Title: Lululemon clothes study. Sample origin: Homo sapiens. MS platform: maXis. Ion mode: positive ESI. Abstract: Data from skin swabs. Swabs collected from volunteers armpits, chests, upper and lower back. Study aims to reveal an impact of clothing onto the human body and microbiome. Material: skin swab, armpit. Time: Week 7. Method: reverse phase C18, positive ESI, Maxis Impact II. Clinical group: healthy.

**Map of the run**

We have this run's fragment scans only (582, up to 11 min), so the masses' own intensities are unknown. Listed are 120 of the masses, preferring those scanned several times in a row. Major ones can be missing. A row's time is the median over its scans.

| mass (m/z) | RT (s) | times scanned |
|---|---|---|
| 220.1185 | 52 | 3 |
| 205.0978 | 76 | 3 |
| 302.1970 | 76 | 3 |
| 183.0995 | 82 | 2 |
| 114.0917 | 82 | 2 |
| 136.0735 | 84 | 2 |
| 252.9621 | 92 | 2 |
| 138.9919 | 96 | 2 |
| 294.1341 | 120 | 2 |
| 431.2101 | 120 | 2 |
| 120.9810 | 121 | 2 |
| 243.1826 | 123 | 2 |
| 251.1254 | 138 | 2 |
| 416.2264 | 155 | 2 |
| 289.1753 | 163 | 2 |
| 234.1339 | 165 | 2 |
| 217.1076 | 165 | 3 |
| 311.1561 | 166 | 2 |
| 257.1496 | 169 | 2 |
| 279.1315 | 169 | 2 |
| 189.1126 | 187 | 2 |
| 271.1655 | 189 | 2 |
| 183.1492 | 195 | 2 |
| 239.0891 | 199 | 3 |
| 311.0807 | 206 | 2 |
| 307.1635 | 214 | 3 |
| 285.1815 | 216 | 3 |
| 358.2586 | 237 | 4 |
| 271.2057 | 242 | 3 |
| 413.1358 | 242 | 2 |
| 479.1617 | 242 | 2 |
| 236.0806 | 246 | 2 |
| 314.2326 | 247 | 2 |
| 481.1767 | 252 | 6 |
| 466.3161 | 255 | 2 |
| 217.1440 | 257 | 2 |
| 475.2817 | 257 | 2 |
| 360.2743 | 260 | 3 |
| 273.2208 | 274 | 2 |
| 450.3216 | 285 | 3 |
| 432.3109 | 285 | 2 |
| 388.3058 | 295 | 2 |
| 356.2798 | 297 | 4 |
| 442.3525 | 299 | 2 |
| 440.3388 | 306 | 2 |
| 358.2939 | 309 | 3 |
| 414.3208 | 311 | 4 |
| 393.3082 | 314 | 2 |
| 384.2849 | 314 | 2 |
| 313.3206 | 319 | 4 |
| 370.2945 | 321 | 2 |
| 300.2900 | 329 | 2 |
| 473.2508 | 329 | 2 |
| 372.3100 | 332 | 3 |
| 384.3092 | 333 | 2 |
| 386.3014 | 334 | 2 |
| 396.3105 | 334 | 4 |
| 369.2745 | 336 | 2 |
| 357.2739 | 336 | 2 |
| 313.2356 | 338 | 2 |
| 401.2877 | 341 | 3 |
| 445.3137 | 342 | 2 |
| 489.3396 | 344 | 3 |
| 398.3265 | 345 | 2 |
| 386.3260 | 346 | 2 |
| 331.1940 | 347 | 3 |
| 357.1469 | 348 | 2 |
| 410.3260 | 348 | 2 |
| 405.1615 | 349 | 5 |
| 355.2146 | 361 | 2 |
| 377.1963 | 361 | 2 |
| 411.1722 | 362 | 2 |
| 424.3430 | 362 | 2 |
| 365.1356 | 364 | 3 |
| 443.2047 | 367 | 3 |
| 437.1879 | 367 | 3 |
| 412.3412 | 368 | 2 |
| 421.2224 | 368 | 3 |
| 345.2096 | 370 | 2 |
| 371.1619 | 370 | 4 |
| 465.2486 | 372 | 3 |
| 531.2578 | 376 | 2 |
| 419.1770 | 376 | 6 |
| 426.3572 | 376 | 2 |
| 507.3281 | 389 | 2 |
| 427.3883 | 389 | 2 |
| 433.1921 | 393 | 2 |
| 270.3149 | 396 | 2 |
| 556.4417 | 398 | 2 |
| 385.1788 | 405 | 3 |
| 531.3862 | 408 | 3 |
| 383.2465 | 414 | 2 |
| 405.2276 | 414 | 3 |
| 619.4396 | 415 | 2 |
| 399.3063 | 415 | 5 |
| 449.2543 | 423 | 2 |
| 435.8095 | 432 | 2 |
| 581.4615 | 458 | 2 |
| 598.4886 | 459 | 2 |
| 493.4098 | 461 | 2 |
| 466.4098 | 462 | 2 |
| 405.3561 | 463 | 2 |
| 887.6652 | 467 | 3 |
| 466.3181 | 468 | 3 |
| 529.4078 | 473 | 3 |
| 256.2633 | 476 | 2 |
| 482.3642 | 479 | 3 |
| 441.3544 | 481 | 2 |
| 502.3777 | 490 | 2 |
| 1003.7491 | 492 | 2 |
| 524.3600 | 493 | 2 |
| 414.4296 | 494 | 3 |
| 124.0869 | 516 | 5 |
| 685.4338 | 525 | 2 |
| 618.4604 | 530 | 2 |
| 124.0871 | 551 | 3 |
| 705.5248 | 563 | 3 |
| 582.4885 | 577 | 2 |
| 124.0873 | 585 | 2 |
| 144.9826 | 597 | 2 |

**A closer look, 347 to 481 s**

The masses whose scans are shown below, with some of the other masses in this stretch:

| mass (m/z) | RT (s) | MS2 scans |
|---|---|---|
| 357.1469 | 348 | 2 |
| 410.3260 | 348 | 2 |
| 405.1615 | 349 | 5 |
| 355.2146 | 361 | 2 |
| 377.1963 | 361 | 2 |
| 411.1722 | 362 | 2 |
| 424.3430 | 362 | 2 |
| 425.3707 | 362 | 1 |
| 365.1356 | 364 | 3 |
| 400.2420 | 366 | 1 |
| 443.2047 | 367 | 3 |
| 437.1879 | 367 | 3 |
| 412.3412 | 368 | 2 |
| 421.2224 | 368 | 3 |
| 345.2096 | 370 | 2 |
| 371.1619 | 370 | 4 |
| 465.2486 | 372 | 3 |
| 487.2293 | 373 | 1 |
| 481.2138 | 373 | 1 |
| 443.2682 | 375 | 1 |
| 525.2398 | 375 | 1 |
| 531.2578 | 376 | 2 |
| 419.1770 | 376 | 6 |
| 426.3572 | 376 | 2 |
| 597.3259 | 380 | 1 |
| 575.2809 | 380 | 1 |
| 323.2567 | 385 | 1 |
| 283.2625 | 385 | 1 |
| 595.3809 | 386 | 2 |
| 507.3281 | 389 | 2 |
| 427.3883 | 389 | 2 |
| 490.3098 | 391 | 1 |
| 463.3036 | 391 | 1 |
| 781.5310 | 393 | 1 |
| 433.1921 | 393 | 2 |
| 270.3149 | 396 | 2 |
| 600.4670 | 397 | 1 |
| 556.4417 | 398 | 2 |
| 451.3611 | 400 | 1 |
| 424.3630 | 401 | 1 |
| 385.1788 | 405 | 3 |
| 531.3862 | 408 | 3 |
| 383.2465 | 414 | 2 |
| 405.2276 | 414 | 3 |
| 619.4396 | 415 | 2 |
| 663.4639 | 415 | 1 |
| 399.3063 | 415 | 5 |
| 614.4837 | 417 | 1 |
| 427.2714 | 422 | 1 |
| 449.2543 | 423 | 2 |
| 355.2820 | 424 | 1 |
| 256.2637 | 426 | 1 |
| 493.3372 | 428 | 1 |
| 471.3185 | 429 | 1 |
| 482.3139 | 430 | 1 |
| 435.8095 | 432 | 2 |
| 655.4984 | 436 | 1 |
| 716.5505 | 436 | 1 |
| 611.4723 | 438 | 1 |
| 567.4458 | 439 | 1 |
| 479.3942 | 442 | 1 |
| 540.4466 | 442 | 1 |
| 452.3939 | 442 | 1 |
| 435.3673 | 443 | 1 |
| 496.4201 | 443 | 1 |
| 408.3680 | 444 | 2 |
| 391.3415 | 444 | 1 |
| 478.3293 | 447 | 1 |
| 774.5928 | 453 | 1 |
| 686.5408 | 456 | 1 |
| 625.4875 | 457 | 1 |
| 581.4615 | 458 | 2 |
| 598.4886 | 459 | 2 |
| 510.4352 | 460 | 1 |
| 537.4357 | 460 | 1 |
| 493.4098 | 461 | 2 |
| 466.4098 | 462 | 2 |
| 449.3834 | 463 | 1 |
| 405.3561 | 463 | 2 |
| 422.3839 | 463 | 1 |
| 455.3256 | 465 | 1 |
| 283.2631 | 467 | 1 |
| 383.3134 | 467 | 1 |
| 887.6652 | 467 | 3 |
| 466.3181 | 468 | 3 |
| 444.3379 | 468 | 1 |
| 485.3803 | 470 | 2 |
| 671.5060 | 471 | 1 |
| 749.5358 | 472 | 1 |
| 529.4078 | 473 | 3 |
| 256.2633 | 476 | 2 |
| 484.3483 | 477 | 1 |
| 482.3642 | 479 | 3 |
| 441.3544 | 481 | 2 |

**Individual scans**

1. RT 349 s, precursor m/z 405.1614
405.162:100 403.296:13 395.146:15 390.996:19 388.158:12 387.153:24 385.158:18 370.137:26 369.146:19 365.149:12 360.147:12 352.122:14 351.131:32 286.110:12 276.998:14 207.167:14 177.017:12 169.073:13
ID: Precursor ion composition C21H26FN2O3S+; no structure assigned.
Peaks: 177.017 = C10H6FS+ | 351.131 = C21H20FN2S+ (3 H2O lost) | 360.147 = C20H23FNO2S+ (CH3NO lost) | 369.146 = C21H22FN2OS+ (2 H2O lost) | 385.158 = C21H25N2O3S+ (HF lost) | 387.153 = C21H24FN2O2S+ (H2O lost) | 405.162 = C21H26FN2O3S+ (precursor)

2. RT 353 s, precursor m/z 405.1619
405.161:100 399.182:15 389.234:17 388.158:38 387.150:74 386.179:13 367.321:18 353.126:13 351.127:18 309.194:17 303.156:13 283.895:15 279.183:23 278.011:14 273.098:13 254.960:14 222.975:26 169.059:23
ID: The ion is best explained as C21H26FN2O3S+.
Peaks: 387.150 = C21H24FN2O2S+ (H2O lost) | 405.161 = C21H26FN2O3S+ (precursor)

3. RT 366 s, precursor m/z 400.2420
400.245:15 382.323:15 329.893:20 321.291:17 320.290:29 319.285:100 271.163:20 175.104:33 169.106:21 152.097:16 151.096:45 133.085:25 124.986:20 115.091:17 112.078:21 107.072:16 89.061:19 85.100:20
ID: Small ions: 89.061 C4H9O2+, 85.100 C6H13+. Often a marker: 89.061 (polyethylene glycol unit); isomers are possible. Formula: undetermined. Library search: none.

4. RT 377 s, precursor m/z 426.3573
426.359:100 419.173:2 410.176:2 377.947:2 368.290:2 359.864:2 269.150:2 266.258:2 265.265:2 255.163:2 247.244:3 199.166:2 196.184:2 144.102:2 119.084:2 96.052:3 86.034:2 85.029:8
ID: acylcarnitine; CAR 18:1; C25H47NO4; [M+H]+.
Peaks: 85.029 = C4H5O2+ | 119.084 = C9H11+ | 144.102 = C7H14NO2+ | 247.244 = C18H31+ | 426.359 = C25H48NO4+ (precursor)

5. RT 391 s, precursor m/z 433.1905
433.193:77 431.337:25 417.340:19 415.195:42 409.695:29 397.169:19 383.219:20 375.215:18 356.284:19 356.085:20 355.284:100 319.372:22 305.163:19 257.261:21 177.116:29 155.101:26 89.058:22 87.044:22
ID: Precursor loses 2 H2O to 397.169. Small ions: 89.058 C4H9O2+, 87.044 C4H7O2+. Often a marker: 89.058 (polyethylene glycol unit); isomers are possible. Formula: undetermined. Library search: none.

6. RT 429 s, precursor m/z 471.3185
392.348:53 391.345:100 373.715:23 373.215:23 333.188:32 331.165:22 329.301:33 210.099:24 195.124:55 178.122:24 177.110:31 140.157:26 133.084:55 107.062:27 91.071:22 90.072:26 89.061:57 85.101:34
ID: Small ions: 89.061 C4H9O2+, 85.101 C6H13+. Often a marker: 89.061 (polyethylene glycol unit); isomers are possible. Formula: undetermined. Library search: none.

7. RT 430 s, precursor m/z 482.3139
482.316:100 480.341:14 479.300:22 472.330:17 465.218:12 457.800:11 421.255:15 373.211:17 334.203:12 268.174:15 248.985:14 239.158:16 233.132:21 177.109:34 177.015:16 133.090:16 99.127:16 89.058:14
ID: Tentative composition C26H44NO7+. This spectrum alone may not be enough to confirm it.

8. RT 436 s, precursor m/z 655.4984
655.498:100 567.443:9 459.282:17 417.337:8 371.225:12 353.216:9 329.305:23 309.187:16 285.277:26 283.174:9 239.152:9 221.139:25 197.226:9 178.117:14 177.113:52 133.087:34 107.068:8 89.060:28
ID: Ion C34H71O11+, likely [M+H]+ of C34H70O11; structure open. (p = 0.74). Class: Organooxygen compounds.
Peaks: 89.060 = C4H9O2+ | 133.087 = C6H13O3+ | 177.113 = C8H17O4+ | 197.226 = C14H29+ | 221.139 = C10H21O5+ | 239.152 = C10H23O6+ | 283.174 = C12H27O7+ | 285.277 = C18H37O2+ | 309.187 = C21H25O2+ | 329.305 = C20H41O3+ | 353.216 = C16H33O8+ | 371.225 = C16H35O9+ | 459.282 = C20H43O11+ | 567.443 = C30H63O9+ (C4H8O2 lost) | 655.498 = C34H71O11+ (precursor)
Structure candidates for C34H70O11 [M+H]+, most likely first: CCCCCCCCCCCCCCOCCOCCOCCOCCOCCOCCOCCOCCOCCOCCO (0.38) | something else (0.62)

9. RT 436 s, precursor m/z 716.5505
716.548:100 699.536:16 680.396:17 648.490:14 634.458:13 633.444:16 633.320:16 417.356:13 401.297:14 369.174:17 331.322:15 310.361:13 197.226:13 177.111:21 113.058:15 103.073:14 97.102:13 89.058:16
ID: Tentative composition C36H78NO12+. A better scan would help confirm this.

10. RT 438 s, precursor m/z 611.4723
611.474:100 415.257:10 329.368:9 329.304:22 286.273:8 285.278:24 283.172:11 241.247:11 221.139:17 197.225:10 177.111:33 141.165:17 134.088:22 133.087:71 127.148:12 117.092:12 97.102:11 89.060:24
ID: Tentatively CCCCCCCCCCCCCCOCCOCCOCCOCCOCCOCCOCCOCCOCCO or a related isomer (C32H66O10, [M+H]+). (p = 0.66).
Peaks: 89.060 = C4H9O2+ | 97.102 = C7H13+ | 117.092 = C6H13O2+ | 127.148 = C9H19+ | 133.087 = C6H13O3+ | 141.165 = C10H21+ | 177.111 = C8H17O4+ | 197.225 = C14H29+ | 221.139 = C10H21O5+ | 285.278 = C18H37O2+ | 329.304 = C20H41O3+ | 415.257 = C18H39O10+ | 611.474 = C32H67O10+ (precursor)

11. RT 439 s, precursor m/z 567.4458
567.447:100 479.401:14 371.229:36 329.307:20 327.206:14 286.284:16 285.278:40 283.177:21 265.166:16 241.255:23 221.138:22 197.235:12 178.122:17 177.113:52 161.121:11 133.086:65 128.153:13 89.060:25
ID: Ion C30H63O9+, likely [M+H]+ of C30H62O9; structure open. (p = 0.90). Class: Organooxygen compounds.
Peaks: 89.060 = C4H9O2+ | 133.086 = C6H13O3+ | 177.113 = C8H17O4+ | 221.138 = C10H21O5+ | 241.255 = C16H33O+ | 265.166 = C12H25O6+ | 283.177 = C12H27O7+ | 285.278 = C18H37O2+ | 329.307 = C20H41O3+ | 371.229 = C16H35O9+ | 567.447 = C30H63O9+ (precursor)
Structure candidates for C30H62O9 [M+H]+, most likely first: CCCCCCCCCCCCCCOCCOCCOCCOCCOCCOCCOCCOCCO (0.49) | something else (0.51)

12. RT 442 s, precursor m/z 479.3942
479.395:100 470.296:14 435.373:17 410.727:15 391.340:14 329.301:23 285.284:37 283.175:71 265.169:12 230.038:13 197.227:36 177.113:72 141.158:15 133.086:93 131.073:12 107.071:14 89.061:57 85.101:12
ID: Ion C26H55O7+, likely [M+H]+ of C26H54O7; structure open. (p = 0.93). Class: Organooxygen compounds.
Peaks: 85.101 = C6H13+ | 107.071 = C4H11O3+ | 197.227 = C14H29+ | 283.175 = C12H27O7+ | 329.301 = C20H41O3+ | 391.340 = C22H47O5+ (C4H8O2 lost) | 435.373 = C24H51O6+ (C2H4O lost) | 479.395 = C26H55O7+ (precursor)
Structure candidates for C26H54O7 [M+H]+, most likely first: 3,6,9,12,15,18-Hexaoxadotriacontan-1-ol, CCCCCCCCCCCCCCOCCOCCOCCOCCOCCOCCO (0.47) | something else (0.53)

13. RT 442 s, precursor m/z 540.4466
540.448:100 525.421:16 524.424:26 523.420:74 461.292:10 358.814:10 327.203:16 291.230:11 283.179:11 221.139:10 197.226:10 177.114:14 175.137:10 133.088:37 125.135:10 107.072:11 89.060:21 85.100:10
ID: Tentatively CCCCCCCCCCCCCCOCCOCCOCCOCCOCCOCCOCCO or a related isomer (C28H58O8, [M+NH4]+). (p = 0.70).
Peaks: 85.100 = C6H13+ | 197.226 = C14H29+ | 291.230 = C19H31O2+ | 327.203 = C14H31O8+ | 523.420 = C28H59O8+ (NH3 lost) | 540.448 = C28H62NO8+ (precursor)

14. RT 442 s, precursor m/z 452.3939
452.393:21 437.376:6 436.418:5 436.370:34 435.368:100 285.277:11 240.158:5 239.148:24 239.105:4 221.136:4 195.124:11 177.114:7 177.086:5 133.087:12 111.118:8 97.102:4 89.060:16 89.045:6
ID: Ion C24H54NO6+, likely [M+NH4]+ of C24H50O6; structure open. (p = 0.93). Class: Organooxygen compounds. A better scan would help confirm this.
Peaks: 97.102 = C7H13+ | 111.118 = C8H15+ | 195.124 = C8H19O5+ | 239.148 = C10H23O6+ | 435.368 = C24H51O6+ (NH3 lost) | 452.393 = C24H54NO6+ (precursor)
Structure candidates for C24H50O6 [M+NH4]+, most likely first: CCCCCCCCCCCCCCOCCOCCOCCOCCOCCO (0.47) | something else (0.53)

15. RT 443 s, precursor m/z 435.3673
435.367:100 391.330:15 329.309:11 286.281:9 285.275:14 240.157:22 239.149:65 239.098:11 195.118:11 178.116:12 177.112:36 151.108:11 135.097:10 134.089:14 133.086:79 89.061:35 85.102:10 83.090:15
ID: Appears at about the same time as scan 14, and together they fit one molecule, C24H50O6, as [M+NH4]+ there and [M+H]+ here. The ion is then C24H51O6+.
Peaks: 85.102 = C6H13+ | 239.149 = C10H23O6+ | 435.367 = C24H51O6+ (precursor)
Structure candidates for C24H50O6 [M+H]+, most likely first: CCCCCCCCCCCCCCOCCOCCOCCOCCOCCO (0.31) | CCCCCCCCOCCOCCOCCOCCOCCOCCCCCC (0.05) | CCCCCCCOCCOCCOCCOCCOCCOCCCCCCC (0.05) | CCCCCCCCCCOCCOCCOCCOCCOCCOCCCC (0.03) | something else (0.56)

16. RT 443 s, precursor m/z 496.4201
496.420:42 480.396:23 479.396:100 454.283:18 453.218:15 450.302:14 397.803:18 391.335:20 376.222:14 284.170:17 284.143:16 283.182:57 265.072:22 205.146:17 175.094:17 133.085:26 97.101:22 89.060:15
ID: Comes out with scan 12, and together they fit one molecule, C26H54O7, as [M+H]+ there and [M+NH4]+ here. Tentatively 3,6,9,12,15,18-Hexaoxadotriacontan-1-ol, CCCCCCCCCCCCCCOCCOCCOCCOCCOCCOCCO or a related isomer (C26H54O7, [M+NH4]+).

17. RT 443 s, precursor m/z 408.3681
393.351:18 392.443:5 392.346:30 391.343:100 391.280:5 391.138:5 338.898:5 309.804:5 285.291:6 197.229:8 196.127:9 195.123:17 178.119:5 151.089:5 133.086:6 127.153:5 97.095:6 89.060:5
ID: Tentative composition C22H50NO5+. Another ion of the same compound would help confirm this. (p = 0.83).
Peaks: 195.123 = C8H19O5+ | 391.343 = C22H47O5+ (NH3 lost)

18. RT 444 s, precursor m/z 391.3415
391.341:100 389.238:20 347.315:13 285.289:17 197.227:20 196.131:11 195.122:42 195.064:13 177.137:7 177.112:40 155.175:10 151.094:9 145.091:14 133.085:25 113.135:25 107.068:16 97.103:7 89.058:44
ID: Tentative composition C22H47O5+. A better scan would help confirm this.

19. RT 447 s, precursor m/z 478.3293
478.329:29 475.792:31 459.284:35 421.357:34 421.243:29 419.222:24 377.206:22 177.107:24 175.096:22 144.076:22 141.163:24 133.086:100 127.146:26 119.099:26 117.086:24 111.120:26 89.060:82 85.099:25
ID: Small ions: 141.163 C10H21+, 89.060 C4H9O2+, 85.099 C6H13+. Often a marker: 89.060 (polyethylene glycol unit); isomers are possible. Ranked ion formulas (unconfirmed): C24H49NO6P+ 0.15. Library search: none.

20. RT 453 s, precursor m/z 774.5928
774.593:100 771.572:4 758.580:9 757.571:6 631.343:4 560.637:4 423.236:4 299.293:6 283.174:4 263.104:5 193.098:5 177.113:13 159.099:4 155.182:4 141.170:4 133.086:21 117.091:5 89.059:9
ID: Ion C39H84NO13+, likely [M+NH4]+ of C39H80O13; structure open.

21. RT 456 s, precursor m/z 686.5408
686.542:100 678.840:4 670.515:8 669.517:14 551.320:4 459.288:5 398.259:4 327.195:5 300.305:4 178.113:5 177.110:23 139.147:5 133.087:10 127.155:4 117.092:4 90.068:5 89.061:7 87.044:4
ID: Tentative composition C35H76NO11+. (p = 0.74).
Peaks: 87.044 = C4H7O2+ | 89.061 = C4H9O2+ | 117.092 = C6H13O2+ | 133.087 = C6H13O3+ | 139.147 = C10H19+ | 327.195 = C21H27O3+ | 669.517 = C35H73O11+ (NH3 lost) | 670.515 = C34H72NO11+ (CH4 lost) | 686.542 = C35H76NO11+ (precursor)

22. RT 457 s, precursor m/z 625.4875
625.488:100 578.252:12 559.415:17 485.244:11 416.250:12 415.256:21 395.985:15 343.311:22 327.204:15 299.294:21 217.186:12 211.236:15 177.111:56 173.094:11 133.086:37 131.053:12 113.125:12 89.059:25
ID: Tentative composition C33H69O10+. (p = 0.57).
Peaks: 89.059 = C4H9O2+ | 133.086 = C6H13O3+ | 177.111 = C8H17O4+ | 299.294 = C19H39O2+ | 327.204 = C14H31O8+ | 415.256 = C18H39O10+ | 559.415 = C31H59O8+ | 625.488 = C33H69O10+ (precursor)
Structure candidates for C33H68O10 [M+H]+, most likely first: CCCCCCCCCCCCCCCOCCOCCOCCOCCOCCOCCOCCOCCOCCO (0.13) | CCCCCCCCCCC(C)COCC(CC)OCCOCCOCCOCCOCCOCCOCCOCCO (0.07) | CCCCCCCCCCC(C)COC(CC)COCCOCCOCCOCCOCCOCCOCCOCCO (0.05) | CCCCCCCCCCCCCOCCC(C)OCCOCCOCCOCCOCCOCCOCCOCCO (0.04) | CC(C)(C)OCCCCCCCCCCCCCOCCOCCOCCOCCOCCOCCOCCOCCO (0.04) | something else (0.67)

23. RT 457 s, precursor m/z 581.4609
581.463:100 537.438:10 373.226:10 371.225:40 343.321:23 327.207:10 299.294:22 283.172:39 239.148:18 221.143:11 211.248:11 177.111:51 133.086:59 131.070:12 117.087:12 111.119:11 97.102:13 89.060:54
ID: Ion C31H65O9+, likely [M+H]+ of C31H64O9; structure open. (p = 0.91). Class: Organooxygen compounds.
Peaks: 97.102 = C7H13+ | 111.119 = C8H15+ | 131.070 = C6H11O3+ | 239.148 = C10H23O6+ | 299.294 = C19H39O2+ | 343.321 = C21H43O3+ | 371.225 = C16H35O9+ | 537.438 = C29H61O8+ (C2H4O lost) | 581.463 = C31H65O9+ (precursor)
Structure candidates for C31H64O9 [M+H]+, most likely first: CCCCCCCCCCCCCCCOCCOCCOCCOCCOCCOCCOCCOCCO (0.28) | something else (0.72)

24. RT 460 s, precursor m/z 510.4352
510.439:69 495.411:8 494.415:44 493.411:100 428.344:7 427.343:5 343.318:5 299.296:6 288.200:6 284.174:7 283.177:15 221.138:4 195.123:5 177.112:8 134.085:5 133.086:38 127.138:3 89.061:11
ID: Tentatively CCCCCCCCCCCCCCCOCCOCCOCCOCCOCCOCCO or a related isomer (C27H56O7, [M+NH4]+). (p = 0.61). Class: Organooxygen compounds.
Peaks: 195.123 = C8H19O5+ | 283.177 = C12H27O7+ | 493.411 = C27H57O7+ (NH3 lost) | 510.439 = C27H60NO7+ (precursor)

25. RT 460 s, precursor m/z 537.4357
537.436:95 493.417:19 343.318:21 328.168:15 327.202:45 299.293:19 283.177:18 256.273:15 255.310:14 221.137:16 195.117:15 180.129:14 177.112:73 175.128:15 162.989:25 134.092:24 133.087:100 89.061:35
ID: Tentative composition C29H61O8+. (p = 0.54).
Peaks: 195.117 = C15H15+ | 283.177 = C12H27O7+ | 299.293 = C19H39O2+ | 327.202 = C14H31O8+ | 343.318 = C21H43O3+ | 537.436 = C29H61O8+ (precursor)
Structure candidates for C29H60O8 [M+H]+, most likely first: CCCCCCCCCCCCCCCOCCOCCOCCOCCOCCOCCOCCO (0.18) | CCCCCCCCC(CCCCCC)OCCOCCOCCOCCOCCOCCOCCO (0.05) | CC(C)(C)OCCCCCCCCCCCCCOCCOCCOCCOCCOCCOCCO (0.03) | CCCCCCCCCCCCOCCOCCOCCOCCOCCCCCOCCOCCO (0.03) | something else (0.71)

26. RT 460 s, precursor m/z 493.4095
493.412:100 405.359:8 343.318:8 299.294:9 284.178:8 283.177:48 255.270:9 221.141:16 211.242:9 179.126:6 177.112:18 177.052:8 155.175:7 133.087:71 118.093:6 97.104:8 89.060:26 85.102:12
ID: Appears at about the same time as scan 24, and the two masses fit one molecule, C27H56O7, as [M+NH4]+ there and [M+H]+ here. So this ion is probably C27H57O7+.
Peaks: 85.102 = C6H13+ | 179.126 = C8H19O4+ | 211.242 = C15H31+ | 255.270 = C17H35O+ | 283.177 = C12H27O7+ | 299.294 = C19H39O2+ | 343.318 = C21H43O3+ | 405.359 = C23H49O5+ (C4H8O2 lost) | 493.412 = C27H57O7+ (precursor)
Structure candidates for C27H56O7 [M+H]+, most likely first: CCCCCCCCCCCCCCCOCCOCCOCCOCCOCCOCCO (0.45) | CC(C)CCCC(C)CCCC(C)CCOCCOCCOCCOCCOCCOCCO (0.04) | something else (0.51)

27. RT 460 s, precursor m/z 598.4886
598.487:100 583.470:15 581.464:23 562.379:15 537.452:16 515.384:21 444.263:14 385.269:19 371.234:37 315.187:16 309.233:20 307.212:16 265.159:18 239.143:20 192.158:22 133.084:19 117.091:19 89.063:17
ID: Comes out with scan 23, and together they fit one molecule, C31H64O9, as [M+H]+ there and [M+NH4]+ here. The ion is then C31H68NO9+.

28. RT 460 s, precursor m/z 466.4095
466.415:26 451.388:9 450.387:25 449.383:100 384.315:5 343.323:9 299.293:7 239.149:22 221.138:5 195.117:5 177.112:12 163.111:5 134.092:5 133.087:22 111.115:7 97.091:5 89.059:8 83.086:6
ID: Tentatively CCCCCCCCCCCCCCCOCCOCCOCCOCCOCCO or a related isomer (C25H52O6, [M+NH4]+). (p = 0.54).
Peaks: 83.086 = C6H11+ | 163.111 = C11H15O+ | 239.149 = C10H23O6+ | 449.383 = C25H53O6+ (NH3 lost) | 466.415 = C25H56NO6+ (precursor)

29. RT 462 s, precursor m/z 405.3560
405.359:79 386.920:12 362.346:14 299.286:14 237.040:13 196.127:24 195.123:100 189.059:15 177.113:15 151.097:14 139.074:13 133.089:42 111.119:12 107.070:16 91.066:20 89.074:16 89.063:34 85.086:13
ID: Tentative composition C23H49O5+. A better scan would help confirm this.

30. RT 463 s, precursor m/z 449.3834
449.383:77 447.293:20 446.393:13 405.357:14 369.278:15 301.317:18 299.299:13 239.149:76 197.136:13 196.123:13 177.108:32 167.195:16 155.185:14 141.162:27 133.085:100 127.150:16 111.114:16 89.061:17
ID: Comes out with scan 28, and the two masses fit one molecule, C25H52O6, as [M+NH4]+ there and [M+H]+ here. That would make the ion C25H53O6+.

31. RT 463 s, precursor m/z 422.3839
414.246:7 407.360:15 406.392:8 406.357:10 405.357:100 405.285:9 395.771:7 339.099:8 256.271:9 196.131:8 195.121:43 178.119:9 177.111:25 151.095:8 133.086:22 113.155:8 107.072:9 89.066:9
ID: Ion C23H52NO5+, likely [M+NH4]+ of C23H48O5; structure open. (p = 0.92). Class: Organooxygen compounds.
Peaks: 151.095 = C6H15O4+ | 195.121 = C8H19O5+ | 405.357 = C23H49O5+ (NH3 lost)
Structure candidates for C23H48O5 [M+NH4]+, most likely first: 2-[2-[2-(2-pentadecoxyethoxy)ethoxy]ethoxy]ethanol, CCCCCCCCCCCCCCCOCCOCCOCCOCCO (0.46) | CC(C)CCCC(C)CCCC(C)CCOCCOCCOCCOCCO (0.03) | something else (0.51)

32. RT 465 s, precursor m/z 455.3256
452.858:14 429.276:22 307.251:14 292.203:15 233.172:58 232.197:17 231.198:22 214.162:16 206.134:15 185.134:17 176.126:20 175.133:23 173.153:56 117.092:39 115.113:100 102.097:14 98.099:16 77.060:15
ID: Small ions: 77.060 C3H9O2+. Formula: undetermined. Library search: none.

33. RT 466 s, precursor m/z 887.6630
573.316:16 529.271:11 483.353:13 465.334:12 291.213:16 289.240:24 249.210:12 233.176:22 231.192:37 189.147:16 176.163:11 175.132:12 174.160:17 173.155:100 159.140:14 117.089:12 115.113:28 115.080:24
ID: Tentative composition C46H95O15+. (p = 0.64). Class: Organooxygen compounds.
Peaks: 115.113 = C7H15O+ | 117.089 = C6H13O2+ | 159.140 = C9H19O2+ | 173.155 = C10H21O2+ | 175.132 = C9H19O3+ | 189.147 = C10H21O3+ | 233.176 = C12H25O4+ | 289.240 = C16H33O4+ | 291.213 = C22H27+ | 465.334 = C31H45O3+
Structure candidates for C46H94O15 [M+H]+, most likely first: CCCCOCC(C)OCC(C)OCC(C)OCC(C)OCC(C)OCC(C)OCC(C)OCC(C)OCC(C)OCC(C)OCC(C)OCC(C)OCC(C)OCC(C)O (0.37) | CCCCOC(C)COC(C)COC(C)COC(C)COC(C)COC(C)COC(C)COC(C)COC(C)COC(C)COC(C)COC(C)COC(C)COC(C)CO (0.14) | something else (0.49)

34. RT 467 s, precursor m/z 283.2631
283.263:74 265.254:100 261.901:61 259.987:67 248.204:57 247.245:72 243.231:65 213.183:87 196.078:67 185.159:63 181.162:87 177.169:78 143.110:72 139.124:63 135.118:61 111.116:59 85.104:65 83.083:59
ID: Composition C18H35O2+; not identified further. Much of the strong signal is not assigned to this ion.

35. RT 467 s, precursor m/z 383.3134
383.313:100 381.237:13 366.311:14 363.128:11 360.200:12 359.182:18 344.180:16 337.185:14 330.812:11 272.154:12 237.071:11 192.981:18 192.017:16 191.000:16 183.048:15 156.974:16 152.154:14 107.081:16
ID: Composition C21H44NaO4+; not identified further. Another ion of the same compound would help confirm this. Much of the strong signal is not assigned to this ion.

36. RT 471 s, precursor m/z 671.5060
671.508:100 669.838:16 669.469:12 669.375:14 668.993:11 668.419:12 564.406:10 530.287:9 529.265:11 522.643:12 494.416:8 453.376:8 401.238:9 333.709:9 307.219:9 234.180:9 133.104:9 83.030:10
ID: Tentative composition C36H72NaO9+. Another ion of the same compound would help confirm this.

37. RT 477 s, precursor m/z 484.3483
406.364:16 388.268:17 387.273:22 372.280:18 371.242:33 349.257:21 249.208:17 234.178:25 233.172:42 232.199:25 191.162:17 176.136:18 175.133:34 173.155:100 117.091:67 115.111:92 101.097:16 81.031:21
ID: Ion C23H50NO9+, likely [M+NH4]+ of C23H46O9; structure open. A better scan would help confirm this. (p = 0.73).
Peaks: 101.097 = C6H13O+ | 115.111 = C7H15O+ | 117.091 = C6H13O2+ | 173.155 = C10H21O2+ | 175.133 = C9H19O3+ | 191.162 = C10H23O3+ | 233.172 = C12H25O4+ | 249.208 = C13H29O4+ | 349.257 = C18H37O6+ | 371.242 = C20H35O6+ | 387.273 = C21H39O6+ | 388.268 = C20H38NO6+

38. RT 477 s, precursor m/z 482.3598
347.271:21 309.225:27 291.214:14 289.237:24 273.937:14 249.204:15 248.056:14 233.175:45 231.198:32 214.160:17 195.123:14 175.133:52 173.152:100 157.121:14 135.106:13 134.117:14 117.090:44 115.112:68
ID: Small ions: 134.117 C6H16NO2+. Ranked ion formulas (unconfirmed): C24H53NO6P+ 0.23. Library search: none.

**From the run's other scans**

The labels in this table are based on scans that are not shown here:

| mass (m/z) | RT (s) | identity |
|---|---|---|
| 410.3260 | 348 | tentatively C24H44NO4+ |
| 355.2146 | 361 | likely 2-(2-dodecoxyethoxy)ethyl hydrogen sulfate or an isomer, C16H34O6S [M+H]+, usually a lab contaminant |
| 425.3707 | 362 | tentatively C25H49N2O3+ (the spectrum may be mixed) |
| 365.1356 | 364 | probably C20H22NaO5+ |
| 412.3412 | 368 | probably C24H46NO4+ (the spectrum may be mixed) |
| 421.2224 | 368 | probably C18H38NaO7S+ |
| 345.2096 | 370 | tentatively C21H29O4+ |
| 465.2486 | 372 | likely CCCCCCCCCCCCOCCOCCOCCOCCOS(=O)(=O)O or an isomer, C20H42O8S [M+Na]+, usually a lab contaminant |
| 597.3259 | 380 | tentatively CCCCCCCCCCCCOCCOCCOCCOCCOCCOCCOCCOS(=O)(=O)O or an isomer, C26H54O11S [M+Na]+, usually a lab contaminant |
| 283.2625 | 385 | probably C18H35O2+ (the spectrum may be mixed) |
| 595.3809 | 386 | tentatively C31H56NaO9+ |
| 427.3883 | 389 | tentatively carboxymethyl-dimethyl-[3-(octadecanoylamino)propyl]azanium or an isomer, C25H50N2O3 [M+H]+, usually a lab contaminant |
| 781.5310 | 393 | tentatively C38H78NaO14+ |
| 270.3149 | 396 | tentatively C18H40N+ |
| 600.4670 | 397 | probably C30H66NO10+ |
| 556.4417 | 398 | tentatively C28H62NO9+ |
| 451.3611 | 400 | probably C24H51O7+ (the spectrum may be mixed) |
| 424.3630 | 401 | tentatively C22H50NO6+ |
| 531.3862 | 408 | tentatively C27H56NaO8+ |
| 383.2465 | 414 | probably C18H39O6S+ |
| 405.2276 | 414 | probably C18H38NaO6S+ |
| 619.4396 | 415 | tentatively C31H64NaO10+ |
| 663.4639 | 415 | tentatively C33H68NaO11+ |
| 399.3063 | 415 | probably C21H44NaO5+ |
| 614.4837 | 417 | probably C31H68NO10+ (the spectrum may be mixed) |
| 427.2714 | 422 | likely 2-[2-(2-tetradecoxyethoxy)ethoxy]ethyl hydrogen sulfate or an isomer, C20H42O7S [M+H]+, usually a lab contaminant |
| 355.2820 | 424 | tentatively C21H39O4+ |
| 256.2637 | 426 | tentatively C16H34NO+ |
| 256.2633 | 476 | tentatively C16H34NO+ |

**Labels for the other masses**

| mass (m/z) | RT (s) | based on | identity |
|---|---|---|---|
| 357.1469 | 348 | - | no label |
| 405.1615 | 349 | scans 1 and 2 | C21H26FN2O3S+ |
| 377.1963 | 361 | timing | probably [M+Na]+ of the molecule that gives 355.2146 (likely 2-(2-dodecoxyethoxy)ethyl hydrogen sulfate or an isomer), usually a lab contaminant |
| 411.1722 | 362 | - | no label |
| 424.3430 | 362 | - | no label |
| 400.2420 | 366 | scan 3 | no label |
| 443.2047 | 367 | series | probably an ethoxylated polymer, one of a series 44.026 Da apart in neutral mass |
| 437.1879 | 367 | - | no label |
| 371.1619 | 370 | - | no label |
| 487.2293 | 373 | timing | probably [M+2Na-H]+ of the molecule that gives 465.2486 (likely CCCCCCCCCCCCOCCOCCOCCOCCOS(=O)(=O)O or an isomer), usually a lab contaminant |
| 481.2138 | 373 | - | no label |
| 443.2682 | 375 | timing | probably [M+H]+ of the molecule that gives 465.2486 (likely CCCCCCCCCCCCOCCOCCOCCOCCOS(=O)(=O)O or an isomer), usually a lab contaminant |
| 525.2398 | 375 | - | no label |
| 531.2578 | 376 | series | probably an ethoxylated polymer, one of a series 44.026 Da apart in neutral mass |
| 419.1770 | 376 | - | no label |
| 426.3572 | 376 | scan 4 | CAR 18:1, C25H47NO4 [M+H]+ |
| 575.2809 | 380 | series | probably an ethoxylated polymer, one of a series 44.026 Da apart in neutral mass |
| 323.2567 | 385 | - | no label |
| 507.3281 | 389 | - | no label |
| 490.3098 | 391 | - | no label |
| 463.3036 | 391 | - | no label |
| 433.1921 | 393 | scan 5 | no label |
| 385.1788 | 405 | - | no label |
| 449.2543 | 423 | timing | probably [M+Na]+ of the molecule that gives 427.2714 (C20H42O7S), usually a lab contaminant |
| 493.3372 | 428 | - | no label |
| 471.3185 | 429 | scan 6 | no label |
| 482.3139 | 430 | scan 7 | tentatively C26H44NO7+ |
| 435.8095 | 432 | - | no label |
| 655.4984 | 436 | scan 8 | probably C34H70O11 [M+H]+ |
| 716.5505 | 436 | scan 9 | tentatively C36H78NO12+ |
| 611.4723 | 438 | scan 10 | tentatively CCCCCCCCCCCCCCOCCOCCOCCOCCOCCOCCOCCOCCOCCO or an isomer, C32H66O10 [M+H]+, usually a lab contaminant |
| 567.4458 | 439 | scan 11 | probably C30H62O9 [M+H]+ |
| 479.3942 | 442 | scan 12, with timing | probably [M+H]+ of the molecule that gives 496.4201 (tentatively 3,6,9,12,15,18-Hexaoxadotriacontan-1-ol or an isomer), usually a lab contaminant |
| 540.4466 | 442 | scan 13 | tentatively CCCCCCCCCCCCCCOCCOCCOCCOCCOCCOCCOCCO or an isomer, C28H58O8 [M+NH4]+, usually a lab contaminant |
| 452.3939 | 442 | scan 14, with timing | probably [M+NH4]+ of the molecule that gives 435.3673 (C24H50O6) |
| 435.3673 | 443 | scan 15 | probably C24H50O6 [M+H]+ |
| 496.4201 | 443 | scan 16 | tentatively 3,6,9,12,15,18-Hexaoxadotriacontan-1-ol or an isomer, C26H54O7 [M+NH4]+, usually a lab contaminant |
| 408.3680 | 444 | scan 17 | tentatively C22H50NO5+ |
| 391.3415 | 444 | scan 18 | tentatively C22H47O5+ |
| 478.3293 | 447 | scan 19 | no label |
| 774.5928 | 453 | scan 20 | probably C39H80O13 [M+NH4]+ |
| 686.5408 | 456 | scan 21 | tentatively C35H76NO11+ |
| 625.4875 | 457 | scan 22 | tentatively C33H69O10+, in a PEG-type series, so probably a contaminant |
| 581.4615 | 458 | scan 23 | probably C31H64O9 [M+H]+, in a PEG-type series, so probably a contaminant |
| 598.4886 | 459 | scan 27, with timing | probably [M+NH4]+ of the molecule that gives 581.4615 (C31H64O9), in a PEG-type series, so probably a contaminant |
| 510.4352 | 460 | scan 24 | tentatively CCCCCCCCCCCCCCCOCCOCCOCCOCCOCCOCCO or an isomer, C27H56O7 [M+NH4]+, usually a lab contaminant |
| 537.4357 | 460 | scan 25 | tentatively C29H61O8+, in a PEG-type series, so probably a contaminant |
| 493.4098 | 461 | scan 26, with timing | probably [M+H]+ of the molecule that gives 510.4352 (tentatively CCCCCCCCCCCCCCCOCCOCCOCCOCCOCCOCCO or an isomer), usually a lab contaminant |
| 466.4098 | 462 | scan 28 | tentatively CCCCCCCCCCCCCCCOCCOCCOCCOCCOCCO or an isomer, C25H52O6 [M+NH4]+, usually a lab contaminant |
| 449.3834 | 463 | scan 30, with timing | probably [M+H]+ of the molecule that gives 466.4098 (tentatively CCCCCCCCCCCCCCCOCCOCCOCCOCCOCCO or an isomer), usually a lab contaminant |
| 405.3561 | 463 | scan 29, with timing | probably [M+H]+ of the molecule that gives 422.3839 (C23H48O5) |
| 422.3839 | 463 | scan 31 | probably C23H48O5 [M+NH4]+ |
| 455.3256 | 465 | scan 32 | no label |
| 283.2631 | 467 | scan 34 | probably C18H35O2+ (the spectrum may be mixed) |
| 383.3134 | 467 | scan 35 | probably C21H44NaO4+ (the spectrum may be mixed) |
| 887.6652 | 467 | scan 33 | tentatively C46H95O15+ |
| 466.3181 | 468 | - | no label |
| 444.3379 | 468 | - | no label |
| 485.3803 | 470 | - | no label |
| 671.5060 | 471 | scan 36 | tentatively C36H72NaO9+ |
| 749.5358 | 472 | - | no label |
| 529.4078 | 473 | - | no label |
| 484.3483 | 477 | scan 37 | probably C23H46O9 [M+NH4]+ |
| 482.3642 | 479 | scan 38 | no label |
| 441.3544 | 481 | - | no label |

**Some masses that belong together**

- At 361 s, 2 masses probably come from one molecule, likely 2-(2-dodecoxyethoxy)ethyl hydrogen sulfate or an isomer (C16H34O6S), usually a lab contaminant: 355.2146 [M+H]+ and 377.1963 [M+Na]+.
- At 372 s, 3 masses probably come from one molecule, likely CCCCCCCCCCCCOCCOCCOCCOCCOS(=O)(=O)O or an isomer (C20H42O8S), usually a lab contaminant: 465.2486 [M+Na]+, 443.2682 [M+H]+ and 487.2293 [M+2Na-H]+.
- At 422 s, 2 masses probably come from one molecule, likely 2-[2-(2-tetradecoxyethoxy)ethoxy]ethyl hydrogen sulfate or an isomer (C20H42O7S), usually a lab contaminant: 427.2714 [M+H]+ and 449.2543 [M+Na]+.
- At 443 s, 2 masses probably come from one molecule, C24H50O6: 435.3673 [M+H]+ and 452.3939 [M+NH4]+.
- At 443 s, 2 masses probably come from one molecule, tentatively 3,6,9,12,15,18-Hexaoxadotriacontan-1-ol or an isomer (C26H54O7), usually a lab contaminant: 496.4201 [M+NH4]+ and 479.3942 [M+H]+.
- At 458 s, 2 masses probably come from one molecule, C31H64O9, in a PEG-type series, so probably a contaminant: 581.4615 [M+H]+ and 598.4886 [M+NH4]+.
- At 460 s, 2 masses probably come from one molecule, tentatively CCCCCCCCCCCCCCCOCCOCCOCCOCCOCCOCCO or an isomer (C27H56O7), usually a lab contaminant: 510.4352 [M+NH4]+ and 493.4098 [M+H]+.
- At 462 s, 2 masses probably come from one molecule, tentatively CCCCCCCCCCCCCCCOCCOCCOCCOCCOCCO or an isomer (C25H52O6), usually a lab contaminant: 466.4098 [M+NH4]+ and 449.3834 [M+H]+.
- At 463 s, 2 masses probably come from one molecule, C23H48O5: 422.3839 [M+NH4]+ and 405.3561 [M+H]+.